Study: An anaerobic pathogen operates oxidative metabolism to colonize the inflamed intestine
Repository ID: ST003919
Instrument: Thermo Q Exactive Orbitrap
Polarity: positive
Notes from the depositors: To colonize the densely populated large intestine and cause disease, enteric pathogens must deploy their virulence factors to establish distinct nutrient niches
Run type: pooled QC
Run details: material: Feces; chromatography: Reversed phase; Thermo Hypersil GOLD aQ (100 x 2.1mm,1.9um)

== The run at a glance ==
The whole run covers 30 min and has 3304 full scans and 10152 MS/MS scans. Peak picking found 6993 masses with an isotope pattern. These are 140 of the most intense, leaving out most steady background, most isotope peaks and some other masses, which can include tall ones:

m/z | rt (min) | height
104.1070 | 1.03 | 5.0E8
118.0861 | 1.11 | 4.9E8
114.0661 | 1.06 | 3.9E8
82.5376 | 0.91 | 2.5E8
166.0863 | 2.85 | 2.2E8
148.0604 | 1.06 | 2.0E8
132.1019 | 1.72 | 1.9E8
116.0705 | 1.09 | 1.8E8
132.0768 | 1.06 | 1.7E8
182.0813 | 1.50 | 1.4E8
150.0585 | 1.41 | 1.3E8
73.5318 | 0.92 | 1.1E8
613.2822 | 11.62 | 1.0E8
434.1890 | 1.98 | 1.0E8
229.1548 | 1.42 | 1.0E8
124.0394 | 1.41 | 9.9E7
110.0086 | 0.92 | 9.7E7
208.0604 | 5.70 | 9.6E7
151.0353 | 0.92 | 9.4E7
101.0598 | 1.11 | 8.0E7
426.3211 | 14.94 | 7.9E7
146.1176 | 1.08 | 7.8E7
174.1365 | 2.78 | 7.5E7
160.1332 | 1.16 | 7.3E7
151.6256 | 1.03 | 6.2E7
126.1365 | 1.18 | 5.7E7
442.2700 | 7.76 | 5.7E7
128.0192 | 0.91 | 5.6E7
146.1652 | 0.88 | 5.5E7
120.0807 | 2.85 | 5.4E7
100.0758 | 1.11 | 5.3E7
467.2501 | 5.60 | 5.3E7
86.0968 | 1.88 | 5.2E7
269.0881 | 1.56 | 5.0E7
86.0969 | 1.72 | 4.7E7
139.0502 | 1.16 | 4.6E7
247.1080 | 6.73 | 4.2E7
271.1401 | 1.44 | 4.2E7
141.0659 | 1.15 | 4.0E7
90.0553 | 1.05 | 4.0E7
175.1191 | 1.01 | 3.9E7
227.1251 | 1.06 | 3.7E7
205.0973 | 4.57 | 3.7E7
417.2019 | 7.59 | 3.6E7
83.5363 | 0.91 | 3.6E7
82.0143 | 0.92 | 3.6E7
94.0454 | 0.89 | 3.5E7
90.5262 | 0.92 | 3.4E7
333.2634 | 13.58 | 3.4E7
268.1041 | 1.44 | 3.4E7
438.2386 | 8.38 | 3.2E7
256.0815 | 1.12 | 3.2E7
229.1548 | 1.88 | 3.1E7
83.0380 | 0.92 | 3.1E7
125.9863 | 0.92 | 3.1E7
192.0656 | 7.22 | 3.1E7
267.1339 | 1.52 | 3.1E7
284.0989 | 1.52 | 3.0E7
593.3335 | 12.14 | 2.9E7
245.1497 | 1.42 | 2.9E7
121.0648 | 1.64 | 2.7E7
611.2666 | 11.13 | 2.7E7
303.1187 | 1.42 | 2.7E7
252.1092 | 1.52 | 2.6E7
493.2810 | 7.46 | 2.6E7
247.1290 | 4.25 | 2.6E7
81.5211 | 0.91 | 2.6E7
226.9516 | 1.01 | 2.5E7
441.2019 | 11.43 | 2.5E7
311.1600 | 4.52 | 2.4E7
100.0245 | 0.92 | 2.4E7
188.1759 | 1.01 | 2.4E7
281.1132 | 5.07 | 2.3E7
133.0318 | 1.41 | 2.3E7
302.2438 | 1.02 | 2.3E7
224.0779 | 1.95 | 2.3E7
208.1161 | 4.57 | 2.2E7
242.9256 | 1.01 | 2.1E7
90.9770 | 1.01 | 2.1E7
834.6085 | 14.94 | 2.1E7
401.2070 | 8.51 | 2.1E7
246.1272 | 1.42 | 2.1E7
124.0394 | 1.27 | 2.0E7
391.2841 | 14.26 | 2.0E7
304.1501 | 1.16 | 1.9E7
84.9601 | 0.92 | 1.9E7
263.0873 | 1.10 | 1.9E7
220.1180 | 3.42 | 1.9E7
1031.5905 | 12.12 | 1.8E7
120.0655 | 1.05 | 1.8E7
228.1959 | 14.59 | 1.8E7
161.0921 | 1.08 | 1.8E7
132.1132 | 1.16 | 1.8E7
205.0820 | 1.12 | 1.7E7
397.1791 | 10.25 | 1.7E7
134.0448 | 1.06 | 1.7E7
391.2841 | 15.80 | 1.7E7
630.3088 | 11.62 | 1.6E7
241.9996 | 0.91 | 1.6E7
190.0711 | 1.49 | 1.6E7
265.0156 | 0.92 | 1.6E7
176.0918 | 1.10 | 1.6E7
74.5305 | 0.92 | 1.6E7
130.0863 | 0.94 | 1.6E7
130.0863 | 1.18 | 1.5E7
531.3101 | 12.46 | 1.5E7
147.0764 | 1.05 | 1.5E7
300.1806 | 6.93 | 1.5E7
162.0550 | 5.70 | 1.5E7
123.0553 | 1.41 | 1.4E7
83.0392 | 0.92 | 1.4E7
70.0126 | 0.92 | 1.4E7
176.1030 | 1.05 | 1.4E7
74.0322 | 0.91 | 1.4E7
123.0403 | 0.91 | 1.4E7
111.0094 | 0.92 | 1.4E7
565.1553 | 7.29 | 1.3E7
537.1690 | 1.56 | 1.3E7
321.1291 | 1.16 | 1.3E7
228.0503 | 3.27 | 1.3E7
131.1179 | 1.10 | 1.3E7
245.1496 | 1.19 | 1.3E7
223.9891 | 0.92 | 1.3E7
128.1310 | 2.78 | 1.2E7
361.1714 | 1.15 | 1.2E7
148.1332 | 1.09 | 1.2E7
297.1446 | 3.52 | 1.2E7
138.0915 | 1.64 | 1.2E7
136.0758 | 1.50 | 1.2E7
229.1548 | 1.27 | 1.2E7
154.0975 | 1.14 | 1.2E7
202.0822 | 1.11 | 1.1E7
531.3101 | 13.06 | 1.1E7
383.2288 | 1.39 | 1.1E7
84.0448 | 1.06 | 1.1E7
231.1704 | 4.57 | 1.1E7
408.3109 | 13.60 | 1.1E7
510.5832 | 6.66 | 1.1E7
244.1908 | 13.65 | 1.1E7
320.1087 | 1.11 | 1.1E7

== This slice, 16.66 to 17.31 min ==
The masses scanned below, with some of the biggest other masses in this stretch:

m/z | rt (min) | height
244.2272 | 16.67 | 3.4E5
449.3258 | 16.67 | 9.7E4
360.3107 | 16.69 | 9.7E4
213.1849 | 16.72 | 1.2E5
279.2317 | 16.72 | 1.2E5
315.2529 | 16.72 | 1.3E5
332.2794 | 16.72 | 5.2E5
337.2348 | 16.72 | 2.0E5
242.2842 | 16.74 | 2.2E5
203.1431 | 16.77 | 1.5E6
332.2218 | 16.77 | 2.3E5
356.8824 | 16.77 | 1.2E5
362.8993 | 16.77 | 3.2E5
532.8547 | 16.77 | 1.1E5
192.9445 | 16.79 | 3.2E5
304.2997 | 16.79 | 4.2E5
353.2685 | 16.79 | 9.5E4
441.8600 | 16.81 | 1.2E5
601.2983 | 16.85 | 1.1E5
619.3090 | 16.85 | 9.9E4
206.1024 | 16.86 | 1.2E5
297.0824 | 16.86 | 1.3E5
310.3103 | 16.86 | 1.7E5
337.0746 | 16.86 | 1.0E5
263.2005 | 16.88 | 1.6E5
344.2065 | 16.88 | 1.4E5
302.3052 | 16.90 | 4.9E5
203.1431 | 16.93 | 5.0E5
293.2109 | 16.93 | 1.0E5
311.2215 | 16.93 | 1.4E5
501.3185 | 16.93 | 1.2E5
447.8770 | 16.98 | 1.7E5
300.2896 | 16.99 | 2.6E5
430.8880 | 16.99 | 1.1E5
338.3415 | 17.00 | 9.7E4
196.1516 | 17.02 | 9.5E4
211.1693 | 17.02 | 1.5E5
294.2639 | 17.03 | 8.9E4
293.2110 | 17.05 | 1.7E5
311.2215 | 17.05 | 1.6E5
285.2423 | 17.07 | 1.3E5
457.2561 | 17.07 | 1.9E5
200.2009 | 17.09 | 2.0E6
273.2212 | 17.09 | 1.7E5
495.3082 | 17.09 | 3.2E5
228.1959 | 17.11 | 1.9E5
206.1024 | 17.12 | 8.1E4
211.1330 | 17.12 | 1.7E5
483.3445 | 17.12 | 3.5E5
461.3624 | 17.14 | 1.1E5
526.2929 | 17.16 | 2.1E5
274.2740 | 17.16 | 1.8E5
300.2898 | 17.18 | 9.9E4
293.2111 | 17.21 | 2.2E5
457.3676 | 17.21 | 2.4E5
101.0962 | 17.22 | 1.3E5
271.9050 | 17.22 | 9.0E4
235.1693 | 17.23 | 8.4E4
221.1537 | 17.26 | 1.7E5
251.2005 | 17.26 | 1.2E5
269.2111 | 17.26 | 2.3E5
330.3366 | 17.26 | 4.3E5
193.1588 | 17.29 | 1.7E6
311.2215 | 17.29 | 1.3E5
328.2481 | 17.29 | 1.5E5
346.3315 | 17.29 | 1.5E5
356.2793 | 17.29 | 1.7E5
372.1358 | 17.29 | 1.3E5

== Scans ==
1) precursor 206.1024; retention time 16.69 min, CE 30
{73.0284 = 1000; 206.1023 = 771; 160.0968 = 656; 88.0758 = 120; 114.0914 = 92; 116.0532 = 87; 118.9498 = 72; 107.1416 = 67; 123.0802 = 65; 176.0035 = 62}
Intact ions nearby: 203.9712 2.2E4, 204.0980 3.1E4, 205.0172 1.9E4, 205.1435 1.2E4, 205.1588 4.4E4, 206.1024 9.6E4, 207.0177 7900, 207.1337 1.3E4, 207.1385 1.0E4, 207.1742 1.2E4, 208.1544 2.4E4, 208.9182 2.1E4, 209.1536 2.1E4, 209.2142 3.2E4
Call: Ion C8H16NO5+, likely [M+H]+ of C8H15NO5; structure open. Likely class: Carboxylic acids and derivatives.
Possible structures for C8H15NO5 [M+H]+ (probability):
- O=COCCN(CCO)CCOC=O (in silico): 0.12
- other: 0.88
Peaks:
- 73.0284 = C3H5O2+
- 88.0758 = C4H10NO+
- 114.0914 = C6H12NO+ (loss of C2H4O4)
- 160.0968 = C7H14NO3+ (loss of CH2O2)
- 206.1023 = C8H16NO5+ (precursor)

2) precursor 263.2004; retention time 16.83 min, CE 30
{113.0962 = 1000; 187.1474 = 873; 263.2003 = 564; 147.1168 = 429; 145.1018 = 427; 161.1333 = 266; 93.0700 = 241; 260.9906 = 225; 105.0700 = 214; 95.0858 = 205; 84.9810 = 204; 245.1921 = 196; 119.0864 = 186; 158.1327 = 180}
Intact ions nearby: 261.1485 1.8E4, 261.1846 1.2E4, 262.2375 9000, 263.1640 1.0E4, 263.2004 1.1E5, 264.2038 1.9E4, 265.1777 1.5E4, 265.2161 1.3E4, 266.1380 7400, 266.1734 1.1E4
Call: Composition C17H27O2+; not identified further.
Peaks:
- 93.0700 = C7H9+
- 95.0858 = C7H11+
- 105.0700 = C8H9+
- 113.0962 = C7H13O+
- 119.0864 = C9H11+
- 145.1018 = C11H13+
- 147.1168 = C11H15+
- 161.1333 = C12H17+
- 187.1474 = C14H19+ (loss of C3H8O2)
- 263.2003 = C17H27O2+ (precursor)

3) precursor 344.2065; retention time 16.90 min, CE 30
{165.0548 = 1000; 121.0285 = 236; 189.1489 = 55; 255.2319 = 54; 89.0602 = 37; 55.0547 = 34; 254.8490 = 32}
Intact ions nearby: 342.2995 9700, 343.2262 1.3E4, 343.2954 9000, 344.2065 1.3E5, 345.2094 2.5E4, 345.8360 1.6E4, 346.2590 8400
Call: Ion C17H30NO6+, likely [M+NH4]+ of C17H26O6; structure open. Likely class: Benzene and substituted derivatives.
Possible structures for C17H26O6 [M+NH4]+ (probability):
- CCCCOCCOCCOCCOC(=O)c1ccccc1O (in silico): 0.09
- CCCCOCCOCCOCCOC(=O)c1ccc(O)cc1 (in silico): 0.07
- other: 0.84
Peaks:
- 121.0285 = C7H5O2+
- 165.0548 = C9H9O3+
- 189.1489 = C10H21O3+

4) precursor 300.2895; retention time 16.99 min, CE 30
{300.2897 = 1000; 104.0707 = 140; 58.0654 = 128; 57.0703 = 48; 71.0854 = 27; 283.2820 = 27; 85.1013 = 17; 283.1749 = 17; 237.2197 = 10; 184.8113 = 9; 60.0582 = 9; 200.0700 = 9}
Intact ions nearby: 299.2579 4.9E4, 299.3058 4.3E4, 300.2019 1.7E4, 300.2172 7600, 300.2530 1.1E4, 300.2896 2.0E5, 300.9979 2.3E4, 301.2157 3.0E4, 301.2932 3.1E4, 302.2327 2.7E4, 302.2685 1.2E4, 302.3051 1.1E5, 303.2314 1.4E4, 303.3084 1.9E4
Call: Composition C18H38NO2+; not identified further.
Possible structures (probability):
- laurcetium, CCCCCCCCCCCC[N+](C)(C)CC(=O)OCC as [M]+: 0.06
- carboxymethyl-dimethyl-tetradecylazanium, CCCCCCCCCCCCCC[N+](C)(C)CC(=O)O as [M+H]+: 0.04
- other: 0.90
Peaks:
- 57.0703 = C4H9+
- 58.0654 = C3H8N+
- 71.0854 = C5H11+
- 85.1013 = C6H13+
- 104.0707 = C4H10NO2+
- 300.2897 = C18H38NO2+ (precursor)

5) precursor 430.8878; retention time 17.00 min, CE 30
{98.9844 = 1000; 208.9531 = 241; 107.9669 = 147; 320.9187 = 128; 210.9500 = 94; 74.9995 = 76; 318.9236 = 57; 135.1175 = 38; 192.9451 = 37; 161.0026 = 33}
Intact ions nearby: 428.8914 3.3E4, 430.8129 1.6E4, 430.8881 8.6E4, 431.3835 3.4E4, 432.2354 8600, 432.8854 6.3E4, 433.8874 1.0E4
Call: Likely inorganic or metal-containing ion.

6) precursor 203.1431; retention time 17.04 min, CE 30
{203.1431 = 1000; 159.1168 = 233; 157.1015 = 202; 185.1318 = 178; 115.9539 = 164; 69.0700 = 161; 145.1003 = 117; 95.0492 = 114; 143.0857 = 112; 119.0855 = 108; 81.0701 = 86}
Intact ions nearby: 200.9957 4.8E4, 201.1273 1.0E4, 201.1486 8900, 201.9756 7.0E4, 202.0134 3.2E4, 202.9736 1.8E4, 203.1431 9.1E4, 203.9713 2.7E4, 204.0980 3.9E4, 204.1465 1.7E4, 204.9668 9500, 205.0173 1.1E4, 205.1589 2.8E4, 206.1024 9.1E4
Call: Composition C14H19O+; not identified further.
Peaks:
- 69.0700 = C5H9+
- 81.0701 = C6H9+
- 95.0492 = C6H7O+
- 119.0855 = C9H11+ (loss of C5H8O)
- 143.0857 = C11H11+ (loss of C3H8O)
- 145.1003 = C11H13+ (loss of C3H6O)
- 157.1015 = C12H13+ (loss of C2H6O)
- 159.1168 = C12H15+ (loss of C2H4O)
- 185.1318 = C14H17+ (loss of H2O)
- 203.1431 = C14H19O+ (precursor)

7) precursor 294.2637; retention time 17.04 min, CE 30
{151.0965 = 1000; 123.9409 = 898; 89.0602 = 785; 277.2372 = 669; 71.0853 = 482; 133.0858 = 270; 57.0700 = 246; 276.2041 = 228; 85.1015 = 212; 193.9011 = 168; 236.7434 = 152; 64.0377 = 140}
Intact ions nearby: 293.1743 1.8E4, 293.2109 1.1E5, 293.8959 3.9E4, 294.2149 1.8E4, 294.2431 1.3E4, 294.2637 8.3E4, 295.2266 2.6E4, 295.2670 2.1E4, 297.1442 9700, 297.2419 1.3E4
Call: Ion C15H36NO4+, likely [M+NH4]+ of C15H32O4; structure open. Likely class: Organooxygen compounds.
Possible structures for C15H32O4 [M+NH4]+ (probability):
- 2-[2-(2-nonoxyethoxy)ethoxy]ethanol, CCCCCCCCCOCCOCCOCCO: 0.52
- 2-[2-[2-(7-methyloctoxy)ethoxy]ethoxy]ethanol, CC(C)CCCCCCOCCOCCOCCO: 0.03
- other: 0.45
Peaks:
- 57.0700 = C4H9+
- 71.0853 = C5H11+
- 85.1015 = C6H13+
- 151.0965 = C6H15O4+
- 277.2372 = C15H33O4+ (loss of NH3)

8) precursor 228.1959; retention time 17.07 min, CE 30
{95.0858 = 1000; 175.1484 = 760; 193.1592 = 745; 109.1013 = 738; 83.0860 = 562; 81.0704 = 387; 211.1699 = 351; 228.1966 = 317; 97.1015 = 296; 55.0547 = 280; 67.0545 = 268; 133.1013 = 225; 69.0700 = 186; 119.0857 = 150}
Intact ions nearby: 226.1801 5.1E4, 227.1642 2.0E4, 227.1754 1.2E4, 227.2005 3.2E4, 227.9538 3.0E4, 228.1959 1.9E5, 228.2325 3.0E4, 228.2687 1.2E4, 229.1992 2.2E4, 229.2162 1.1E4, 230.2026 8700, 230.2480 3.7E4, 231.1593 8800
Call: Composition C13H26NO2+; not identified further. Likely class: Fatty Acyls.
Peaks:
- 55.0547 = C4H7+
- 67.0545 = C5H7+
- 69.0700 = C5H9+
- 81.0704 = C6H9+
- 83.0860 = C6H11+
- 95.0858 = C7H11+
- 97.1015 = C7H13+
- 109.1013 = C8H13+
- 119.0857 = C9H11+
- 133.1013 = C10H13+
- 175.1484 = C13H19+ (loss of 2 H2O + NH3)
- 193.1592 = C13H21O+ (loss of H2O + NH3)
- 211.1699 = C13H23O2+ (loss of NH3)
- 228.1966 = C13H26NO2+ (precursor)

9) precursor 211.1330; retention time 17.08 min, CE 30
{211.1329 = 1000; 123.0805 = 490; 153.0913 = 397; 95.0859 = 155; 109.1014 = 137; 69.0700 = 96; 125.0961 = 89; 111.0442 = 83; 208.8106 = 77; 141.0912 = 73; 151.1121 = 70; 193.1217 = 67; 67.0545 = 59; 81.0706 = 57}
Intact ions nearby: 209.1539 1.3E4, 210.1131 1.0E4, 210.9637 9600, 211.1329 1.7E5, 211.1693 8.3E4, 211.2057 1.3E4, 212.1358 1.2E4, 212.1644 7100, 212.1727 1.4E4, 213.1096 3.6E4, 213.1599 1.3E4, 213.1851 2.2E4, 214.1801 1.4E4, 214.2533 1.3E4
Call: Composition C12H19O3+; not identified further.
Peaks:
- 67.0545 = C5H7+
- 69.0700 = C5H9+
- 81.0706 = C6H9+
- 95.0859 = C7H11+
- 109.1014 = C8H13+
- 111.0442 = C6H7O2+
- 123.0805 = C8H11O+ (loss of C4H8O2)
- 125.0961 = C8H13O+ (loss of C4H6O2)
- 141.0912 = C8H13O2+ (loss of C4H6O)
- 151.1121 = C10H15O+ (loss of C2H4O2)
- 153.0913 = C9H13O2+ (loss of C3H6O)
- 193.1217 = C12H17O2+ (loss of H2O)
- 211.1329 = C12H19O3+ (precursor)

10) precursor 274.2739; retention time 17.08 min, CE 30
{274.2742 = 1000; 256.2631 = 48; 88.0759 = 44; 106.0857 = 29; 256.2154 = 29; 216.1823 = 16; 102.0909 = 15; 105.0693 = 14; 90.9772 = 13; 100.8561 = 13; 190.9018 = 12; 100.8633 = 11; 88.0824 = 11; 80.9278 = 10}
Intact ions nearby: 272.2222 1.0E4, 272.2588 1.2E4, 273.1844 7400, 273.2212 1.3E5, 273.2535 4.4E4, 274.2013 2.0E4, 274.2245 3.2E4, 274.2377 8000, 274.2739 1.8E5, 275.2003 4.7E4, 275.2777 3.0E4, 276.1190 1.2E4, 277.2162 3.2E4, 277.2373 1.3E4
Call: Composition C16H36NO2+; not identified further.
Possible structures (probability):
- Lauryldiethanolamine, CCCCCCCCCCCCN(CCO)CCO as [M+H]+: 0.39
- Palmitic acid, CCCCCCCCCCCCCCCC(=O)O as [M+NH4]+: 0.18
- other: 0.43
Peaks:
- 88.0759 = C4H10NO+
- 102.0909 = C5H12NO+
- 106.0857 = C4H12NO2+
- 256.2631 = C16H34NO+ (loss of H2O)
- 274.2742 = C16H36NO2+ (precursor)

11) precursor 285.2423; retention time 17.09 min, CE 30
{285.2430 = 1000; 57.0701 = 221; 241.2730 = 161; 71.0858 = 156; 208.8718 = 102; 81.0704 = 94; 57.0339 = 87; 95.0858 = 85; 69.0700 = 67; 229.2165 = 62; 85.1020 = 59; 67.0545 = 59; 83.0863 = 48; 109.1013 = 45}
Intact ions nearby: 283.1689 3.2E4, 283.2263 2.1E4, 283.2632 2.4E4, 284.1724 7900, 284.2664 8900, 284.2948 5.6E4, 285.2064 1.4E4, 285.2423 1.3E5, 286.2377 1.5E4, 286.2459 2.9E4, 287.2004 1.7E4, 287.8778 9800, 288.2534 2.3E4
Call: Composition C17H33O3+; not identified further. Likely class: Glycerolipids.
Peaks:
- 57.0339 = C3H5O+
- 57.0701 = C4H9+
- 67.0545 = C5H7+
- 69.0700 = C5H9+
- 71.0858 = C5H11+
- 81.0704 = C6H9+
- 83.0863 = C6H11+
- 85.1020 = C6H13+
- 95.0858 = C7H11+
- 109.1013 = C8H13+
- 229.2165 = C14H29O2+ (loss of C3H4O)
- 285.2430 = C17H33O3+ (precursor)

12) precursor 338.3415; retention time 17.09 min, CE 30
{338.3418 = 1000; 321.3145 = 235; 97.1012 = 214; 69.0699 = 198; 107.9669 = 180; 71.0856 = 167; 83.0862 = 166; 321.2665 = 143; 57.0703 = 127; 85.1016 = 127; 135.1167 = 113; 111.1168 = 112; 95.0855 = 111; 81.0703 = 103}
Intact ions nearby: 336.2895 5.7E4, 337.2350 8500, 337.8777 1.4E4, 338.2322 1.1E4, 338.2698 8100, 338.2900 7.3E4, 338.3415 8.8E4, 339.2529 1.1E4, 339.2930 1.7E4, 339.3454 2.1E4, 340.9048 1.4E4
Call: Composition C22H44NO+; not identified further. Likely class: Fatty Acyls.
Peaks:
- 57.0703 = C4H9+
- 69.0699 = C5H9+
- 71.0856 = C5H11+
- 81.0703 = C6H9+
- 83.0862 = C6H11+
- 85.1016 = C6H13+
- 95.0855 = C7H11+
- 97.1012 = C7H13+
- 111.1168 = C8H15+
- 135.1167 = C10H15+
- 321.3145 = C22H41O+ (loss of NH3)
- 338.3418 = C22H44NO+ (precursor)

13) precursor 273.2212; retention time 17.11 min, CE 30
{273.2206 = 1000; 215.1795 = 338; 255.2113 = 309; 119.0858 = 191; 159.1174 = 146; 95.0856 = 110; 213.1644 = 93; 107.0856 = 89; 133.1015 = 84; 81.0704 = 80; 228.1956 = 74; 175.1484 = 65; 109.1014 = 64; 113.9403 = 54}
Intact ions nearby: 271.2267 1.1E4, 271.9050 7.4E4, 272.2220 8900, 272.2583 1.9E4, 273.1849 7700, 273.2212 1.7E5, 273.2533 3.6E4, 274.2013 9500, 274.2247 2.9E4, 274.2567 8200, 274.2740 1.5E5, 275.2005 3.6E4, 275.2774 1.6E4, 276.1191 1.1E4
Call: Composition C19H29O+; not identified further.
Peaks:
- 81.0704 = C6H9+
- 95.0856 = C7H11+
- 107.0856 = C8H11+
- 109.1014 = C8H13+
- 119.0858 = C9H11+
- 133.1015 = C10H13+
- 159.1174 = C12H15+
- 175.1484 = C13H19+ (loss of C6H10O)
- 213.1644 = C16H21+ (loss of C3H8O)
- 215.1795 = C16H23+ (loss of C3H6O)
- 255.2113 = C19H27+ (loss of H2O)
- 273.2206 = C19H29O+ (precursor)

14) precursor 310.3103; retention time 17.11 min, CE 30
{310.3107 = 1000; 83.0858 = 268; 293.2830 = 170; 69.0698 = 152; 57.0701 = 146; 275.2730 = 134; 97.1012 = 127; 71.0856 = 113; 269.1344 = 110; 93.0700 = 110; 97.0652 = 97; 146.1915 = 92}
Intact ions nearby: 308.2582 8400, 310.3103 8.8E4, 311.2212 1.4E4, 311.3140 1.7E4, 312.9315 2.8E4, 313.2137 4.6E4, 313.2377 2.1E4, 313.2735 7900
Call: Composition C20H40NO+; not identified further.
Peaks:
- 57.0701 = C4H9+
- 69.0698 = C5H9+
- 71.0856 = C5H11+
- 83.0858 = C6H11+
- 93.0700 = C7H9+
- 97.0652 = C6H9O+
- 97.1012 = C7H13+
- 275.2730 = C20H35+ (loss of H2O + NH3)
- 310.3107 = C20H40NO+ (precursor)

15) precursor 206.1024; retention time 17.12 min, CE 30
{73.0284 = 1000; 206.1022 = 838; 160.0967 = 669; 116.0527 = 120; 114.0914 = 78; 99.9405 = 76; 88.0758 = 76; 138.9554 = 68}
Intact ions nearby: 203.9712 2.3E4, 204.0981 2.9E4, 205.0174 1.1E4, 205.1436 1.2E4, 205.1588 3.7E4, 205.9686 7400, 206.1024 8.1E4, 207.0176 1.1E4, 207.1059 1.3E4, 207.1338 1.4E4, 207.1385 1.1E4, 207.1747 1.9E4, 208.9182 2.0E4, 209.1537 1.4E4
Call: Ion C8H16NO5+, likely [M+H]+ of C8H15NO5; structure open. Likely class: Carboxylic acids and derivatives.
Possible structures for C8H15NO5 [M+H]+ (probability):
- O=COCCN(CCO)CCOC=O (in silico): 0.12
- other: 0.88
Peaks:
- 73.0284 = C3H5O2+
- 88.0758 = C4H10NO+
- 114.0914 = C6H12NO+ (loss of C2H4O4)
- 160.0967 = C7H14NO3+ (loss of CH2O2)
- 206.1022 = C8H16NO5+ (precursor)

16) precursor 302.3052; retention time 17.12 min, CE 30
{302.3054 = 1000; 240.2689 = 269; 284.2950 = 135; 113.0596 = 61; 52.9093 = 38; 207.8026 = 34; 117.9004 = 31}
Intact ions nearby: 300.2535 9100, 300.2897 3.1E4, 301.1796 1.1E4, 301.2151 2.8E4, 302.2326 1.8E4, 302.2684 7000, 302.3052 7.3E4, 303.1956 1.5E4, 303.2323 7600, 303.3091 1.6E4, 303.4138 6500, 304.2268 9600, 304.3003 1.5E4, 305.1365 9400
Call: Composition C18H40NO2+; not identified further.
Peaks:
- 240.2689 = C16H34N+ (loss of C2H6O2)
- 284.2950 = C18H38NO+ (loss of H2O)
- 302.3054 = C18H40NO2+ (precursor)

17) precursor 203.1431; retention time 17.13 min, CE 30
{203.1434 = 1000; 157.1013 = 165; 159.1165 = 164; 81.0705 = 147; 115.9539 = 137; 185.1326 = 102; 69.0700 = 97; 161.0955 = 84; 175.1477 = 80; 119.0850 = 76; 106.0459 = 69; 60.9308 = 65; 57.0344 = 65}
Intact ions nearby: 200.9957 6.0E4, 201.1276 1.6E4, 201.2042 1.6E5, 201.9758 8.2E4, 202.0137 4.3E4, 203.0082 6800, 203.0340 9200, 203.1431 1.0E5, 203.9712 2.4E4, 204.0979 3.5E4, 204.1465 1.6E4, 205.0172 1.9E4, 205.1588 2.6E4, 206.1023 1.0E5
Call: Composition C14H19O+; not identified further.
Peaks:
- 57.0344 = C3H5O+
- 69.0700 = C5H9+
- 81.0705 = C6H9+
- 119.0850 = C9H11+ (loss of C5H8O)
- 157.1013 = C12H13+ (loss of C2H6O)
- 159.1165 = C12H15+ (loss of C2H4O)
- 161.0955 = C11H13O+ (loss of C3H6)
- 175.1477 = C13H19+ (loss of CO)
- 185.1326 = C14H17+ (loss of H2O)
- 203.1434 = C14H19O+ (precursor)

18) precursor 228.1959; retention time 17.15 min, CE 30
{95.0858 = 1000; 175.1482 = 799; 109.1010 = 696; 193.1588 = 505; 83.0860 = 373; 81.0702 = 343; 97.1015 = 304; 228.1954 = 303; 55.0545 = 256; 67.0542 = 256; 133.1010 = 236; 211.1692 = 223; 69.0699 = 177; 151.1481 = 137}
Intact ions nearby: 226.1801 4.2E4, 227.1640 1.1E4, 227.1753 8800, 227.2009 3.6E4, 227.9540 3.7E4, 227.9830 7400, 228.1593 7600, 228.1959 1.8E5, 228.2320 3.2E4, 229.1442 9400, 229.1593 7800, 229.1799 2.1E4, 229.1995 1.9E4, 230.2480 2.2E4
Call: Composition C13H26NO2+; not identified further. Likely class: Fatty Acyls.
Peaks:
- 55.0545 = C4H7+
- 67.0542 = C5H7+
- 69.0699 = C5H9+
- 81.0702 = C6H9+
- 83.0860 = C6H11+
- 95.0858 = C7H11+
- 97.1015 = C7H13+
- 109.1010 = C8H13+
- 133.1010 = C10H13+
- 151.1481 = C11H19+ (loss of C2H7NO2)
- 175.1482 = C13H19+ (loss of 2 H2O + NH3)
- 193.1588 = C13H21O+ (loss of H2O + NH3)
- 211.1692 = C13H23O2+ (loss of NH3)
- 228.1954 = C13H26NO2+ (precursor)

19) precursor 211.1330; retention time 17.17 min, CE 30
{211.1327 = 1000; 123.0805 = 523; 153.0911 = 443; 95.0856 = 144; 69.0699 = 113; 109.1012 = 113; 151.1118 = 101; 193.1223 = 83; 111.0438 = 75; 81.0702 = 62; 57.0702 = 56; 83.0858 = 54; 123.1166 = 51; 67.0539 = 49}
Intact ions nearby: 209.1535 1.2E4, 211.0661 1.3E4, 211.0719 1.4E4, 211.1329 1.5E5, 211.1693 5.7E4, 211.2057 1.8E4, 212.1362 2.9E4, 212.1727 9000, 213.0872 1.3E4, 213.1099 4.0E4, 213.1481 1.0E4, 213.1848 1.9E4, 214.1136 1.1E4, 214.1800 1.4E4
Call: Composition C12H19O3+; not identified further.
Peaks:
- 57.0702 = C4H9+
- 67.0539 = C5H7+
- 69.0699 = C5H9+
- 81.0702 = C6H9+
- 83.0858 = C6H11+
- 95.0856 = C7H11+
- 109.1012 = C8H13+
- 111.0438 = C6H7O2+
- 123.0805 = C8H11O+ (loss of C4H8O2)
- 123.1166 = C9H15+ (loss of C3H4O3)
- 151.1118 = C10H15O+ (loss of C2H4O2)
- 153.0911 = C9H13O2+ (loss of C3H6O)
- 193.1223 = C12H17O2+ (loss of H2O)
- 211.1327 = C12H19O3+ (precursor)

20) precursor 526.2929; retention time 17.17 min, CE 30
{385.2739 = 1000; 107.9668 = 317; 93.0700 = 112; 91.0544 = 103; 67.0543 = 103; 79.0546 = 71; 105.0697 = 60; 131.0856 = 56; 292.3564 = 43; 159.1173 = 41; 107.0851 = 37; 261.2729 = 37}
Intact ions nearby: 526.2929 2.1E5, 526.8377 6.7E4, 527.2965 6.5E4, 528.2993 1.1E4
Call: Level 3: LPE 22:6 | C27H44NO7P | [M+H]+.
Peaks:
- 67.0543 = C5H7+
- 79.0546 = C6H7+
- 91.0544 = C7H7+
- 93.0700 = C7H9+
- 105.0697 = C8H9+
- 131.0856 = C10H11+
- 159.1173 = C12H15+
- 385.2739 = C25H37O3+

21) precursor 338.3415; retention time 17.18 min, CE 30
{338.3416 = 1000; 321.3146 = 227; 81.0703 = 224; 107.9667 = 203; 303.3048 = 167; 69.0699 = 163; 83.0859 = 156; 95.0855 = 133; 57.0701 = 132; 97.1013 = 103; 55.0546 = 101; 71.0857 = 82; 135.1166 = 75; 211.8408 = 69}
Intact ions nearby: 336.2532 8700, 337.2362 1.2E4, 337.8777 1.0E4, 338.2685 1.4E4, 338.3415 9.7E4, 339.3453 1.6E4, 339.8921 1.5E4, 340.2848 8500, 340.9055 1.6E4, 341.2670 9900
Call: Composition C22H44NO+; not identified further. Likely class: Fatty Acyls.
Peaks:
- 55.0546 = C4H7+
- 57.0701 = C4H9+
- 69.0699 = C5H9+
- 71.0857 = C5H11+
- 81.0703 = C6H9+
- 83.0859 = C6H11+
- 95.0855 = C7H11+
- 97.1013 = C7H13+
- 135.1166 = C10H15+
- 303.3048 = C22H39+ (loss of H2O + NH3)
- 321.3146 = C22H41O+ (loss of NH3)
- 338.3416 = C22H44NO+ (precursor)

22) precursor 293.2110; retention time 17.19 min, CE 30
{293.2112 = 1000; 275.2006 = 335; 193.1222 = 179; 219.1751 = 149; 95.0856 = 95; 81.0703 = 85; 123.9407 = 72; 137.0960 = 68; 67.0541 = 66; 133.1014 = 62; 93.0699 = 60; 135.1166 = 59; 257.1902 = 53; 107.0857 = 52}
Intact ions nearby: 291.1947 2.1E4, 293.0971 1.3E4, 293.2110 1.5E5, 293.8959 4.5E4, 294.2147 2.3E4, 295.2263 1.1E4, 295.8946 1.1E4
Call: Composition C18H29O3+; not identified further.
Peaks:
- 67.0541 = C5H7+
- 81.0703 = C6H9+
- 93.0699 = C7H9+
- 95.0856 = C7H11+
- 107.0857 = C8H11+
- 133.1014 = C10H13+
- 135.1166 = C10H15+
- 137.0960 = C9H13O+
- 193.1222 = C12H17O2+
- 219.1751 = C15H23O+ (loss of C3H6O2)
- 257.1902 = C18H25O+ (loss of 2 H2O)
- 275.2006 = C18H27O2+ (loss of H2O)
- 293.2112 = C18H29O3+ (precursor)

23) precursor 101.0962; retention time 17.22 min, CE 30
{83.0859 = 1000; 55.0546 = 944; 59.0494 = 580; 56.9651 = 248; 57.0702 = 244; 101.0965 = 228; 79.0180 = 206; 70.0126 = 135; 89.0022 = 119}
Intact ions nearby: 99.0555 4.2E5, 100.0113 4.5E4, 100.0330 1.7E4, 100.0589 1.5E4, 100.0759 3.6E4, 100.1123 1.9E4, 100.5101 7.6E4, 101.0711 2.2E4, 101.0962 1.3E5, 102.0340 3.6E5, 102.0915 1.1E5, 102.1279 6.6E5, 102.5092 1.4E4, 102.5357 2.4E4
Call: Ion C6H13O+, likely [M+H]+ of C6H12O; structure open. The spectrum may be mixed.
Peaks:
- 55.0546 = C4H7+ (loss of C2H6O)
- 57.0702 = C4H9+ (loss of C2H4O)
- 59.0494 = C3H7O+ (loss of C3H6)
- 83.0859 = C6H11+ (loss of H2O)
- 101.0965 = C6H13O+ (precursor)

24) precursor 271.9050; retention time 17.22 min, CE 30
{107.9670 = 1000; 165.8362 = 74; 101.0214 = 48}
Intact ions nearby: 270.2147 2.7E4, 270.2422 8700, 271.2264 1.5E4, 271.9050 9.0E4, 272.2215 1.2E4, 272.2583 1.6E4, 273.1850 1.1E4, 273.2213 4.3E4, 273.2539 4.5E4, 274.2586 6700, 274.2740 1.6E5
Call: Likely inorganic or metal-containing ion. This scan alone may not settle the call.

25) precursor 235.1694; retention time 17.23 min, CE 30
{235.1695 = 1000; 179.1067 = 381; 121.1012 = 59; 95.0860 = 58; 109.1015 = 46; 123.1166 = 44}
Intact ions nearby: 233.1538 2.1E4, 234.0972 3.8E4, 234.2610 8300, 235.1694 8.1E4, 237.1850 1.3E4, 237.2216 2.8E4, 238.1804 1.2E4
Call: Composition C15H23O2+; not identified further.
Peaks:
- 95.0860 = C7H11+
- 109.1015 = C8H13+
- 121.1012 = C9H13+
- 123.1166 = C9H15+
- 179.1067 = C11H15O2+ (loss of C4H8)
- 235.1695 = C15H23O2+ (precursor)

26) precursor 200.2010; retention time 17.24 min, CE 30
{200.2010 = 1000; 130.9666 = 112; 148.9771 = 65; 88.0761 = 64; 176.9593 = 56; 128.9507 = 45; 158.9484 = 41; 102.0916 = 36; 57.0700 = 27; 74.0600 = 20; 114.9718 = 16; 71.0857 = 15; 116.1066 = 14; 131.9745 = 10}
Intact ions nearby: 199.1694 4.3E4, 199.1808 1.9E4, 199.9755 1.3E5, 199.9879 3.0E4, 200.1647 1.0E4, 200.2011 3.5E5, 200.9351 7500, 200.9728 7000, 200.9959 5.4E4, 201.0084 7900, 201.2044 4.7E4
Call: Ion C12H26NO+, likely [M+H]+ of C12H25NO; structure open.

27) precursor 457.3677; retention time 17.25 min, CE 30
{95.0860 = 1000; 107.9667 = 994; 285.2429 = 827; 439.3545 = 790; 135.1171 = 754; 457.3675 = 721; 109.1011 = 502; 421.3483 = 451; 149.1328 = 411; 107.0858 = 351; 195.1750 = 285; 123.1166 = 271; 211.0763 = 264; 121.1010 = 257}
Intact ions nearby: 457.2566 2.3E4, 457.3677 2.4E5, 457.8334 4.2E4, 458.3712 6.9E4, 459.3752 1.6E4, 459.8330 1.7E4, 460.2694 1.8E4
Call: Composition C30H49O3+; not identified further.
Peaks:
- 95.0860 = C7H11+
- 107.0858 = C8H11+
- 109.1011 = C8H13+
- 121.1010 = C9H13+
- 123.1166 = C9H15+
- 135.1171 = C10H15+
- 149.1328 = C11H17+
- 195.1750 = C13H23O+
- 285.2429 = C17H33O3+
- 457.3675 = C30H49O3+ (precursor)

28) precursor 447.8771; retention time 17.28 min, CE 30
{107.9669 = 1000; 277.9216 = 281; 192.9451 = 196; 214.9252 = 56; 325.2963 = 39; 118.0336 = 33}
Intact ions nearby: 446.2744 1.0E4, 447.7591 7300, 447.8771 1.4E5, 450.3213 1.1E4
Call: Likely salt cluster ion: N5O15Na6+.

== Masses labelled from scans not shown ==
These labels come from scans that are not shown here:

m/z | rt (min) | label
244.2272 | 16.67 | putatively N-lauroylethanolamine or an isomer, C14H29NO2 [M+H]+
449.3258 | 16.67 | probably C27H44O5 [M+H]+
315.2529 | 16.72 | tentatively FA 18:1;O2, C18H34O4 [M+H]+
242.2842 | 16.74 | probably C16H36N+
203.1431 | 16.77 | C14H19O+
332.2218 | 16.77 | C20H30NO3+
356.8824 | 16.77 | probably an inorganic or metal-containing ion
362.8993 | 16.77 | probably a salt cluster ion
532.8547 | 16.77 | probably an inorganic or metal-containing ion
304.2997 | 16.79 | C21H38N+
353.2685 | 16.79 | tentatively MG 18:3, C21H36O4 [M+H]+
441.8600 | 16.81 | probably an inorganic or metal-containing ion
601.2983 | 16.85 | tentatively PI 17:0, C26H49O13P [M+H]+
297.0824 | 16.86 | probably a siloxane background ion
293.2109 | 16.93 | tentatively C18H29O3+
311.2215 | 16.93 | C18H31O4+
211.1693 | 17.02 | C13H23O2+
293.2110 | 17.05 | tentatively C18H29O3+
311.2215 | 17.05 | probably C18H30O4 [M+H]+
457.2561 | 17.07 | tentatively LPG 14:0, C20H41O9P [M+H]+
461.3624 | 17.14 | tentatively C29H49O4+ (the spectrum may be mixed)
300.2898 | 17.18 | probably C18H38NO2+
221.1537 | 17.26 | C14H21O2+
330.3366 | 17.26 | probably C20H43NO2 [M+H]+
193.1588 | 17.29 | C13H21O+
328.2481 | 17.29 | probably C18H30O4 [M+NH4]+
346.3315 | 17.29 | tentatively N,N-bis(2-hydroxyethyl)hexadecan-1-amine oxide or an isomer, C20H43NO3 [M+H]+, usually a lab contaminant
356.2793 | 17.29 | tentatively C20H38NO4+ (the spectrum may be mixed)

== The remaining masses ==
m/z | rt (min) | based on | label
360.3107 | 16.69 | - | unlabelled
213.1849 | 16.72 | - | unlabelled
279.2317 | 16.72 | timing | probably [M+H-2H2O]+ of the molecule that gives 315.2529 (tentatively FA 18:1;O2)
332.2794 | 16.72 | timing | probably [M+NH4]+ of the molecule that gives 315.2529 (tentatively FA 18:1;O2)
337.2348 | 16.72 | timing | probably [M+Na]+ of the molecule that gives 315.2529 (tentatively FA 18:1;O2)
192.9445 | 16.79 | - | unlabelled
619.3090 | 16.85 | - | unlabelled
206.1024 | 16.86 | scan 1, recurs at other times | probably C8H15NO5 [M+H]+ (perhaps background, or a peak's tail)
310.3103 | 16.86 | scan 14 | C20H40NO+
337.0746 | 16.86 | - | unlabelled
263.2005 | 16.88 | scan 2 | C17H27O2+
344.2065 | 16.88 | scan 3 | probably C17H26O6 [M+NH4]+
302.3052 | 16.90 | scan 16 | C18H40NO2+
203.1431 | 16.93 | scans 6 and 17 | C14H19O+
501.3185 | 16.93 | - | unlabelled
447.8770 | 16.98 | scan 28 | probably a salt cluster ion
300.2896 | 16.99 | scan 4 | C18H38NO2+
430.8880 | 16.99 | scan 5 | probably an inorganic or metal-containing ion
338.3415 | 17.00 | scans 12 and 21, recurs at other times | C22H44NO+ (perhaps background, or a peak's tail)
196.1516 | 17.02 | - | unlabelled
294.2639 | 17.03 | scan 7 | probably C15H32O4 [M+NH4]+
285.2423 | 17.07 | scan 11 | C17H33O3+
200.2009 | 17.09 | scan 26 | probably C12H25NO [M+H]+
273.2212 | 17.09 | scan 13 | C19H29O+
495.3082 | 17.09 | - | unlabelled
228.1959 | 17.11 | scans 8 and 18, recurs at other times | C13H26NO2+ (perhaps background, or a peak's tail)
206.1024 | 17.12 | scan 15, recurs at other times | probably C8H15NO5 [M+H]+ (perhaps background, or a peak's tail)
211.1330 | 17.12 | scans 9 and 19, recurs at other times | C12H19O3+ (perhaps background, or a peak's tail)
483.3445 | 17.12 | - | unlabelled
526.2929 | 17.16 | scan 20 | LPE 22:6, C27H44NO7P [M+H]+
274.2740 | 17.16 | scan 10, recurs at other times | C16H36NO2+ (perhaps background, or a peak's tail)
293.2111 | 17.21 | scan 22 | C18H29O3+
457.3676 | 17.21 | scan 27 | C30H49O3+
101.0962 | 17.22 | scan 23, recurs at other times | probably C6H12O [M+H]+ (the spectrum may be mixed) (perhaps background, or a peak's tail)
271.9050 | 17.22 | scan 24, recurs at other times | probably an inorganic or metal-containing ion (perhaps background, or a peak's tail)
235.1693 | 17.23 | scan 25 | C15H23O2+
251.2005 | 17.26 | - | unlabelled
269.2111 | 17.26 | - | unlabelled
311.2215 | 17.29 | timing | probably [M+H]+ of the molecule that gives 328.2481 (C18H30O4)
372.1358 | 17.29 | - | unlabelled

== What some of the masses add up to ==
- At 16.72 min, 4 masses probably come from one molecule, tentatively FA 18:1;O2 (C18H34O4): 315.2529 [M+H]+, 337.2348 [M+Na]+, 332.2794 [M+NH4]+ and 279.2317 [M+H-2H2O]+.
- At 17.29 min, 2 masses probably come from one molecule, C18H30O4: 328.2481 [M+NH4]+ and 311.2215 [M+H]+.